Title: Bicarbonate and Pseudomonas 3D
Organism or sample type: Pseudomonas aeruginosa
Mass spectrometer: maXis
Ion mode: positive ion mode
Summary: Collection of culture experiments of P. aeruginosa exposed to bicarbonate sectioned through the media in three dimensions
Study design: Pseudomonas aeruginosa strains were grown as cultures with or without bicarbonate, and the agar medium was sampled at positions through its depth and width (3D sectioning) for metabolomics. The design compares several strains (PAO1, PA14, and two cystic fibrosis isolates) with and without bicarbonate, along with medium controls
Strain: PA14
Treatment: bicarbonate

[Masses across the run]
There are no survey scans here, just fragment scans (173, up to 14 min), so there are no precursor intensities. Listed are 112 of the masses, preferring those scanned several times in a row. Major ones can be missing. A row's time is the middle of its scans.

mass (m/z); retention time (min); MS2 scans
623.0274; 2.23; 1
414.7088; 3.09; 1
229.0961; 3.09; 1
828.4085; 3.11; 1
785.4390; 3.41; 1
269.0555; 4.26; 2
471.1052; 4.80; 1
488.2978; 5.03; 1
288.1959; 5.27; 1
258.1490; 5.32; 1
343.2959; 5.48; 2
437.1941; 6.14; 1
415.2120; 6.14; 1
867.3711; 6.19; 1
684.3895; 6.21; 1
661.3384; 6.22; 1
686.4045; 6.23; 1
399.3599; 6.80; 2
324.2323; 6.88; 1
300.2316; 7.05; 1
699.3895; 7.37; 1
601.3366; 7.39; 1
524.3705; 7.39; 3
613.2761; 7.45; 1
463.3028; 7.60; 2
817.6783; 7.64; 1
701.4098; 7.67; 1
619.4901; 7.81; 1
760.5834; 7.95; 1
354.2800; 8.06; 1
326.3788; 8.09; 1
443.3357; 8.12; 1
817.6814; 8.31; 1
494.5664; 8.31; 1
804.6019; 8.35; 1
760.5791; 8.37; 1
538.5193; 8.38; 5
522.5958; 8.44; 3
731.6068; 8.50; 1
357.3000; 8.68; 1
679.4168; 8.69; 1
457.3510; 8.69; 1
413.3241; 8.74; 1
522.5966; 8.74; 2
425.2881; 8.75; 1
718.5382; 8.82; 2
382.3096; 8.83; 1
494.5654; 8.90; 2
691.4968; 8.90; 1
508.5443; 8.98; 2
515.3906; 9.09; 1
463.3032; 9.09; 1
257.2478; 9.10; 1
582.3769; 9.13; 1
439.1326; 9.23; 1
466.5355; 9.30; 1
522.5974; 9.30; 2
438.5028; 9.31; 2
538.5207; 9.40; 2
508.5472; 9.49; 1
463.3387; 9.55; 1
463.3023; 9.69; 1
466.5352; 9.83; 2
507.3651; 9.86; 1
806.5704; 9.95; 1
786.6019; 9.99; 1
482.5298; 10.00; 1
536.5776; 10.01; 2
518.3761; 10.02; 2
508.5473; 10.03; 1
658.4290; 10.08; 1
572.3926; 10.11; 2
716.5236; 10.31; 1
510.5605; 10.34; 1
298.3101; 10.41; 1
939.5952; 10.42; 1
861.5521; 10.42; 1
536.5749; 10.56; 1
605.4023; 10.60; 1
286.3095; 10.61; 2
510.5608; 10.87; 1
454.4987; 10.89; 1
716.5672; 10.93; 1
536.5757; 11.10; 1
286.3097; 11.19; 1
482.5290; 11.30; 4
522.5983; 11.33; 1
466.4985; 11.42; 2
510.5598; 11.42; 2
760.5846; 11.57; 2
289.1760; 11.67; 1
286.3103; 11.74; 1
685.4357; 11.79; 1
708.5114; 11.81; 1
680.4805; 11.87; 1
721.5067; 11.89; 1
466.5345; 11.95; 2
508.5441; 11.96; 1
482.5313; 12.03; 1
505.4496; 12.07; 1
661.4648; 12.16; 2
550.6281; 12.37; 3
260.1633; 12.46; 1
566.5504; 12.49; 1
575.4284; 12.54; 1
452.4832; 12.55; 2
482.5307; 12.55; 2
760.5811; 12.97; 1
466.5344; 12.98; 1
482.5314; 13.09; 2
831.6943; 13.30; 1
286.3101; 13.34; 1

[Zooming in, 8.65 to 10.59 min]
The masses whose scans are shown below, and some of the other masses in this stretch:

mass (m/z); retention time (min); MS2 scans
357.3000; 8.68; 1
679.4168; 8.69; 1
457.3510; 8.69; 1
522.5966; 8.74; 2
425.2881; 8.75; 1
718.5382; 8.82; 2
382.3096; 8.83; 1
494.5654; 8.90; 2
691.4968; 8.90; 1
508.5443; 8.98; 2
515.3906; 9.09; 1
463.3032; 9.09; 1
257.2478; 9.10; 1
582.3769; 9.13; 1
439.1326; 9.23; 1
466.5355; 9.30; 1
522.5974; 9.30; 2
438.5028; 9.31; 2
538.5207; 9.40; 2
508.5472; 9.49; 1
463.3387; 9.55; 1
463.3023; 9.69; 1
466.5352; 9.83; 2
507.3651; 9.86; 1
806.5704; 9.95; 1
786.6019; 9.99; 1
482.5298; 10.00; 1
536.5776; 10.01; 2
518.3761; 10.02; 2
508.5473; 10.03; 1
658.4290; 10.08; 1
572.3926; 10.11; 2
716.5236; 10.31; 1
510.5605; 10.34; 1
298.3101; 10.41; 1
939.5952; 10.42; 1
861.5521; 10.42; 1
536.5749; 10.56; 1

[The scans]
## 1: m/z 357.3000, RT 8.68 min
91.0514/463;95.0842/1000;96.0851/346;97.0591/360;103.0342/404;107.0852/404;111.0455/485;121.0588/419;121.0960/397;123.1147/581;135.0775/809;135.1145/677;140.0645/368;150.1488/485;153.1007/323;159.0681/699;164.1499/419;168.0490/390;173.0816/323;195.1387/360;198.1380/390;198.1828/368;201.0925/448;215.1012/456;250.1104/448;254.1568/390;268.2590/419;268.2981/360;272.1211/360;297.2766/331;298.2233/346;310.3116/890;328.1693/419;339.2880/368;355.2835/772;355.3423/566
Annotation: Ion formula probably C21H41O4+. Much of the strong signal is not assigned to this ion.

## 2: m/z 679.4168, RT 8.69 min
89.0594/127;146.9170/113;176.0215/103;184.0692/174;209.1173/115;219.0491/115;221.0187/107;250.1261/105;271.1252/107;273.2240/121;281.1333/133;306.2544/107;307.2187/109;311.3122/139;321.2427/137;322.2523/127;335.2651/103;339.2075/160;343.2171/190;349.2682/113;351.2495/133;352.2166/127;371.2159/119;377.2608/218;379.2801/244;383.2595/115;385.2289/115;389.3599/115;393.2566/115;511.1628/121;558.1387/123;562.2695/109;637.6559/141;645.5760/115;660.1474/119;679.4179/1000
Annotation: [M+Na]+ of C39H60O8; best candidate, uncertain: CC(C)(C)c1cc(CCC(=O)OCC(CO)(CO)COC(=O)CCc2cc(C(C)(C)C)c(O)c(C(C)(C)C)c2)cc(C(C)(C)C)c1O. Another ion of the same compound would help confirm this. Confidence 0.58.
Fragment ions:
- 209.1173 C12H17O3+
- 219.0491 C8H11O7+
- 321.2427 C20H33O3+
- 349.2682 C20H38NaO3+
- 351.2495 C19H36NaO4+
- 371.2159 C21H32NaO4+
- 379.2801 C21H40NaO4+
- 383.2595 C25H35O3+
- 389.3599 C23H49O4+
- 679.4179 C39H60NaO8+ (precursor)

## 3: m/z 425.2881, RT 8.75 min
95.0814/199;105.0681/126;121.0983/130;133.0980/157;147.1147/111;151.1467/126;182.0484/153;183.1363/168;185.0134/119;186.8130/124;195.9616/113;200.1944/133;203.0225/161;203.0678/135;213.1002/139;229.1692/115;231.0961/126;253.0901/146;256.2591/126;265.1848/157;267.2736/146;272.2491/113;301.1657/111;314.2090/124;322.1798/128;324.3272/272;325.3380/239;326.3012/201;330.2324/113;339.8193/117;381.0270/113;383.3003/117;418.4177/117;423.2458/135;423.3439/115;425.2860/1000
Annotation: Ion formula probably C22H42NaO6+. Another ion of the same compound would help confirm this. Much of the strong signal is not assigned to this ion.

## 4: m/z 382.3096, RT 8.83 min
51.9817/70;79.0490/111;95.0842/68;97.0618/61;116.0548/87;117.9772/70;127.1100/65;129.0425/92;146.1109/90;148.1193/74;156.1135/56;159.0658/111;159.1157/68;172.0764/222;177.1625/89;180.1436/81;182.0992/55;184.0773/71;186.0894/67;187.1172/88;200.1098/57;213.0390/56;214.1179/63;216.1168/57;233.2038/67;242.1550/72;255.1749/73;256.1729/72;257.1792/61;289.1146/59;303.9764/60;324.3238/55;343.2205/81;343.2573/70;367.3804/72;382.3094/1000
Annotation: Composition C26H40NO+; not identified further. A better scan would help confirm this.

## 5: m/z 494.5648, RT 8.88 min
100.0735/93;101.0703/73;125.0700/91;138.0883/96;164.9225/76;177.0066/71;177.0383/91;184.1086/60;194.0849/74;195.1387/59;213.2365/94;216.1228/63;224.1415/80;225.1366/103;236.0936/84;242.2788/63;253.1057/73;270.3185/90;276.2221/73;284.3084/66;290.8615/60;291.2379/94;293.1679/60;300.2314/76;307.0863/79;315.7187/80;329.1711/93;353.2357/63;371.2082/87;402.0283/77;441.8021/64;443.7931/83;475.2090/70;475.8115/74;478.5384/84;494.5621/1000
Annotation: Ion formula probably C34H72N+.

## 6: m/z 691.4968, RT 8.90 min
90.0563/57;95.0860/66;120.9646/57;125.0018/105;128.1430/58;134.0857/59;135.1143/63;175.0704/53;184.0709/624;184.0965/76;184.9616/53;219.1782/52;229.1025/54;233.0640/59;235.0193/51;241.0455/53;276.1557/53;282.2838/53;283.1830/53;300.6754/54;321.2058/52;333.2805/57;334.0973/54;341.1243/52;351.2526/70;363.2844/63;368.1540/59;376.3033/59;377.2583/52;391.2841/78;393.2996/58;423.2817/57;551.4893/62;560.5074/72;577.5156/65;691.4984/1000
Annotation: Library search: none. No formula scored well. Fragments with one fitting formula: 128.1430 C8H18N+, 95.0860 C7H11+.

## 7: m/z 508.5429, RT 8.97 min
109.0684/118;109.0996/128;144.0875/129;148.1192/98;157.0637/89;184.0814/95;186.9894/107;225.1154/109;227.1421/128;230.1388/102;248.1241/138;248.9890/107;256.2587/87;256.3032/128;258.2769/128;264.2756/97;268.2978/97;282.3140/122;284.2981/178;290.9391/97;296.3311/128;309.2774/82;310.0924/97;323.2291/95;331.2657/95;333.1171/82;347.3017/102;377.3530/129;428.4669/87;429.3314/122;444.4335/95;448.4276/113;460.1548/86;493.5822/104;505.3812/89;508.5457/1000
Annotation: Ion formula probably C34H70NO+. A better scan would help confirm this.

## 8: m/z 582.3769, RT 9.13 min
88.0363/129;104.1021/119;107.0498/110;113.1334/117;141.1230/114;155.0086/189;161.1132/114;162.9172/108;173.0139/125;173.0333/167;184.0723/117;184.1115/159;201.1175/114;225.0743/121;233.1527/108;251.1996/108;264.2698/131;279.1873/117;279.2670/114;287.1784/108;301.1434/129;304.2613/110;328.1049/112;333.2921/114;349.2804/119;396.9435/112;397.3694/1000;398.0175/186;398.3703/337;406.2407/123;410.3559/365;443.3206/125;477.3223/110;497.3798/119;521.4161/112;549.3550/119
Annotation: Ion formula probably C28H57NO9P+. Confidence 0.57.
Fragment ions:
- 107.0498 C7H7O+
- 113.1334 C8H17+
- 184.0723 C5H15NO4P+
- 184.1115 C13H14N+
- 225.0743 C11H13O5+
- 233.1527 C15H21O2+
- 251.1996 C16H27O2+
- 264.2698 C18H34N+
- 279.2670 C19H35O+
- 301.1434 C18H21O4+
- 304.2613 C20H34NO+
- 397.3694 C25H49O3+
- 477.3223 C28H45O6+

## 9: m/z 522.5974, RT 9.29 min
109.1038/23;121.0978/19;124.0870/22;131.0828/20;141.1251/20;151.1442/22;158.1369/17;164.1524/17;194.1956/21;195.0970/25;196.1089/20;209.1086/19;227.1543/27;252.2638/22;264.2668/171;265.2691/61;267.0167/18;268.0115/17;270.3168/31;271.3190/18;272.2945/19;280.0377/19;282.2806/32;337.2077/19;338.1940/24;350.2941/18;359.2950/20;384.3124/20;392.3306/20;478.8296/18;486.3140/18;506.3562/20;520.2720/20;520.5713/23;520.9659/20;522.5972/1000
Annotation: Ion formula probably C36H76N+.

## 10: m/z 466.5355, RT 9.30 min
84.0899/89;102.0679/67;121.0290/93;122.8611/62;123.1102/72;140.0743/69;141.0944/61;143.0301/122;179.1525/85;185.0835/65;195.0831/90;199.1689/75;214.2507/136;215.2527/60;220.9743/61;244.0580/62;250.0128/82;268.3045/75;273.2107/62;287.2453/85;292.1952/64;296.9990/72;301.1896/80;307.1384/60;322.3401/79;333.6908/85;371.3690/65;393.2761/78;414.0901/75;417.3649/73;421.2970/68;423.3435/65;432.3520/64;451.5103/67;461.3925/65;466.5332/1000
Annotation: Ion formula probably C32H68N+.

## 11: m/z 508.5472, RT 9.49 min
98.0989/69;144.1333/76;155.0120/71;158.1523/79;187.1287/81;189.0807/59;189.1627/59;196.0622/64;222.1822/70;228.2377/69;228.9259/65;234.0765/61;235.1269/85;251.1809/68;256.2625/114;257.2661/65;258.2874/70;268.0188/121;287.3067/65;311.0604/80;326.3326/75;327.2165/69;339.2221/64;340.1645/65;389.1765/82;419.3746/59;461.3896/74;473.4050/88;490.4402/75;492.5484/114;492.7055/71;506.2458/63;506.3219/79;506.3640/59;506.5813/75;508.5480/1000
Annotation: Ion formula probably C34H70NO+. A better scan would help confirm this.

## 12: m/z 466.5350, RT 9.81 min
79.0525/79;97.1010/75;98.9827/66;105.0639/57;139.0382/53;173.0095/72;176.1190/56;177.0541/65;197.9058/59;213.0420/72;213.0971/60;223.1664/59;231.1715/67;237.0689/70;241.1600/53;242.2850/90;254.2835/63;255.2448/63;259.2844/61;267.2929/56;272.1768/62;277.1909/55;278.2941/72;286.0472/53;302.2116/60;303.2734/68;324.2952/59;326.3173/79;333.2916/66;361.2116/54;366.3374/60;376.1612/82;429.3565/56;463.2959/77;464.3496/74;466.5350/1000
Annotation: Ion formula probably C32H68N+.

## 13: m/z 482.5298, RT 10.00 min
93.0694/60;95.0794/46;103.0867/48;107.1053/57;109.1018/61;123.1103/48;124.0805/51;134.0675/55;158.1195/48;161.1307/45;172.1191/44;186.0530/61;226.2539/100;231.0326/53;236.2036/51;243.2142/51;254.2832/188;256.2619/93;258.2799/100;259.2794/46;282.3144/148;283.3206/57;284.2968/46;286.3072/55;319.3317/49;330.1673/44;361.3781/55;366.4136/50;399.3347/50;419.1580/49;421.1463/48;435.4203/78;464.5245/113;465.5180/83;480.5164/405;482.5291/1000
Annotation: Composition C32H68NO+; not identified further. A better scan would help confirm this.

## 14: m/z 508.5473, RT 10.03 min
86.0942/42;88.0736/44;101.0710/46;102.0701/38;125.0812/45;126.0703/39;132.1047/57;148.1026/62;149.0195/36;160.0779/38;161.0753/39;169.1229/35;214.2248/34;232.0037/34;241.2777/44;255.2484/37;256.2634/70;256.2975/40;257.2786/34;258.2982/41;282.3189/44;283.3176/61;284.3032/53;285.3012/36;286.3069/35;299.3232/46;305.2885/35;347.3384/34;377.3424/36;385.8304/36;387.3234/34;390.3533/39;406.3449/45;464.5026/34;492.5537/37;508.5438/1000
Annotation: Ion formula probably C34H70NO+. A better scan would help confirm this.

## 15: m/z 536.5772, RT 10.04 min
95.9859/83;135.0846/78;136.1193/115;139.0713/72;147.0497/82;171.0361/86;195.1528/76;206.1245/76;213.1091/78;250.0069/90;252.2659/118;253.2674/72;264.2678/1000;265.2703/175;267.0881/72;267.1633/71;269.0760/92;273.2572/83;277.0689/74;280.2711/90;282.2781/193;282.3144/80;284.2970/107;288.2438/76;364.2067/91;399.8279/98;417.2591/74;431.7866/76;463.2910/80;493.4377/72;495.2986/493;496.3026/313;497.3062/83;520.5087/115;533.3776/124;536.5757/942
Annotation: Ion formula probably C36H74NO+. A better scan would help confirm this.

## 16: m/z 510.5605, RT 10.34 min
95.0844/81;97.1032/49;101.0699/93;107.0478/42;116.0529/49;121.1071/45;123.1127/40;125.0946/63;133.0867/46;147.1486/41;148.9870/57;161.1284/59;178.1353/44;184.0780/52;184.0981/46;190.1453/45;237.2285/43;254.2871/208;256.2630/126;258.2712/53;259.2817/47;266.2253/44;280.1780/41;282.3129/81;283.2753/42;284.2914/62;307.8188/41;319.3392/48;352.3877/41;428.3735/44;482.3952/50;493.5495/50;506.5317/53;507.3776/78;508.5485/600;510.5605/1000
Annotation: Ion formula probably C34H72NO+.

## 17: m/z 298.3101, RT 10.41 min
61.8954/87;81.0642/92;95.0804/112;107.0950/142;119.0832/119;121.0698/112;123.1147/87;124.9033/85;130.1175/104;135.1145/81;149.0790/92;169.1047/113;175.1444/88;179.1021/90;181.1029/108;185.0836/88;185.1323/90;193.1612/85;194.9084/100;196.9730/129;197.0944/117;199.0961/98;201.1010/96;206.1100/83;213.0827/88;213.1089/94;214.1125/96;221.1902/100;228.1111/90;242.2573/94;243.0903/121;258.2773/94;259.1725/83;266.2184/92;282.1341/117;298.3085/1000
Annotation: Ion formula probably C19H40NO+. Much of the strong signal is not assigned to this ion.

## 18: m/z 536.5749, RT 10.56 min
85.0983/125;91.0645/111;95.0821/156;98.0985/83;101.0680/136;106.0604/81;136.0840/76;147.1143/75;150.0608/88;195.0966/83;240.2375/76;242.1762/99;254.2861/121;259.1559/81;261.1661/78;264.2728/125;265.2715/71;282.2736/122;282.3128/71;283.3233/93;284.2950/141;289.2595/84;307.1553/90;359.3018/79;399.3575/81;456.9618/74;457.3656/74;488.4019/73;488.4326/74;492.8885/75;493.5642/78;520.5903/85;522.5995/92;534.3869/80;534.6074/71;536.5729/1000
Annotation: Ion formula probably C36H74NO+. A better scan would help confirm this.

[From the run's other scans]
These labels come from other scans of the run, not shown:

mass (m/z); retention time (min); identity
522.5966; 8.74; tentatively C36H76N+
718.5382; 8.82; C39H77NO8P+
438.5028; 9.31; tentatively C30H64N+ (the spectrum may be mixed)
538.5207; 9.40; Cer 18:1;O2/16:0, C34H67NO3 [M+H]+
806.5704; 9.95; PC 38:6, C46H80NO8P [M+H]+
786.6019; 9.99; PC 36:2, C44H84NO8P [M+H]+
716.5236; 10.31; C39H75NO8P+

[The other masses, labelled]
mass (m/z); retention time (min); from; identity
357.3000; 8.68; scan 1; tentatively C21H41O4+ (the spectrum may be mixed)
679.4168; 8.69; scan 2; tentatively CC(C)(C)c1cc(CCC(=O)OCC(CO)(CO)COC(=O)CCc2cc(C(C)(C)C)c(O)c(C(C)(C)C)c2)cc(C(C)(C)C)c1O, C39H60O8 [M+Na]+, usually a lab contaminant
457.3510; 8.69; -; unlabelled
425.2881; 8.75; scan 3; tentatively C22H42NaO6+ (the spectrum may be mixed)
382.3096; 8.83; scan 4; probably C26H40NO+
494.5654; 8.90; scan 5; tentatively C34H72N+
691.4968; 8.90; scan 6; unlabelled
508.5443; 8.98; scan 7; tentatively C34H70NO+
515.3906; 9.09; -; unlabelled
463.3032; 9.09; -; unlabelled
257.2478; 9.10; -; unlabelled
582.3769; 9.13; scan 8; tentatively C28H57NO9P+
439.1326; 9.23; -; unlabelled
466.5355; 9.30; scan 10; tentatively C32H68N+
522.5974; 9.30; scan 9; tentatively C36H76N+
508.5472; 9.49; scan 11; tentatively C34H70NO+
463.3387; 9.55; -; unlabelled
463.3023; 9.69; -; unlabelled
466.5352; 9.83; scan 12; tentatively C32H68N+
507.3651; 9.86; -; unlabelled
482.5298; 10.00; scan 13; probably C32H68NO+
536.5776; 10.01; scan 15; tentatively C36H74NO+
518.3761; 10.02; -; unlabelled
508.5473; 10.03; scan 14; tentatively C34H70NO+
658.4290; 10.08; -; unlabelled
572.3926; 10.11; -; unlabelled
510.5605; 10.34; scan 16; tentatively C34H72NO+
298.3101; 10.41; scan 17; tentatively C19H40NO+ (the spectrum may be mixed)
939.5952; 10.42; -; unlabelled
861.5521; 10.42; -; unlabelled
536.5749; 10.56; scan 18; tentatively C36H74NO+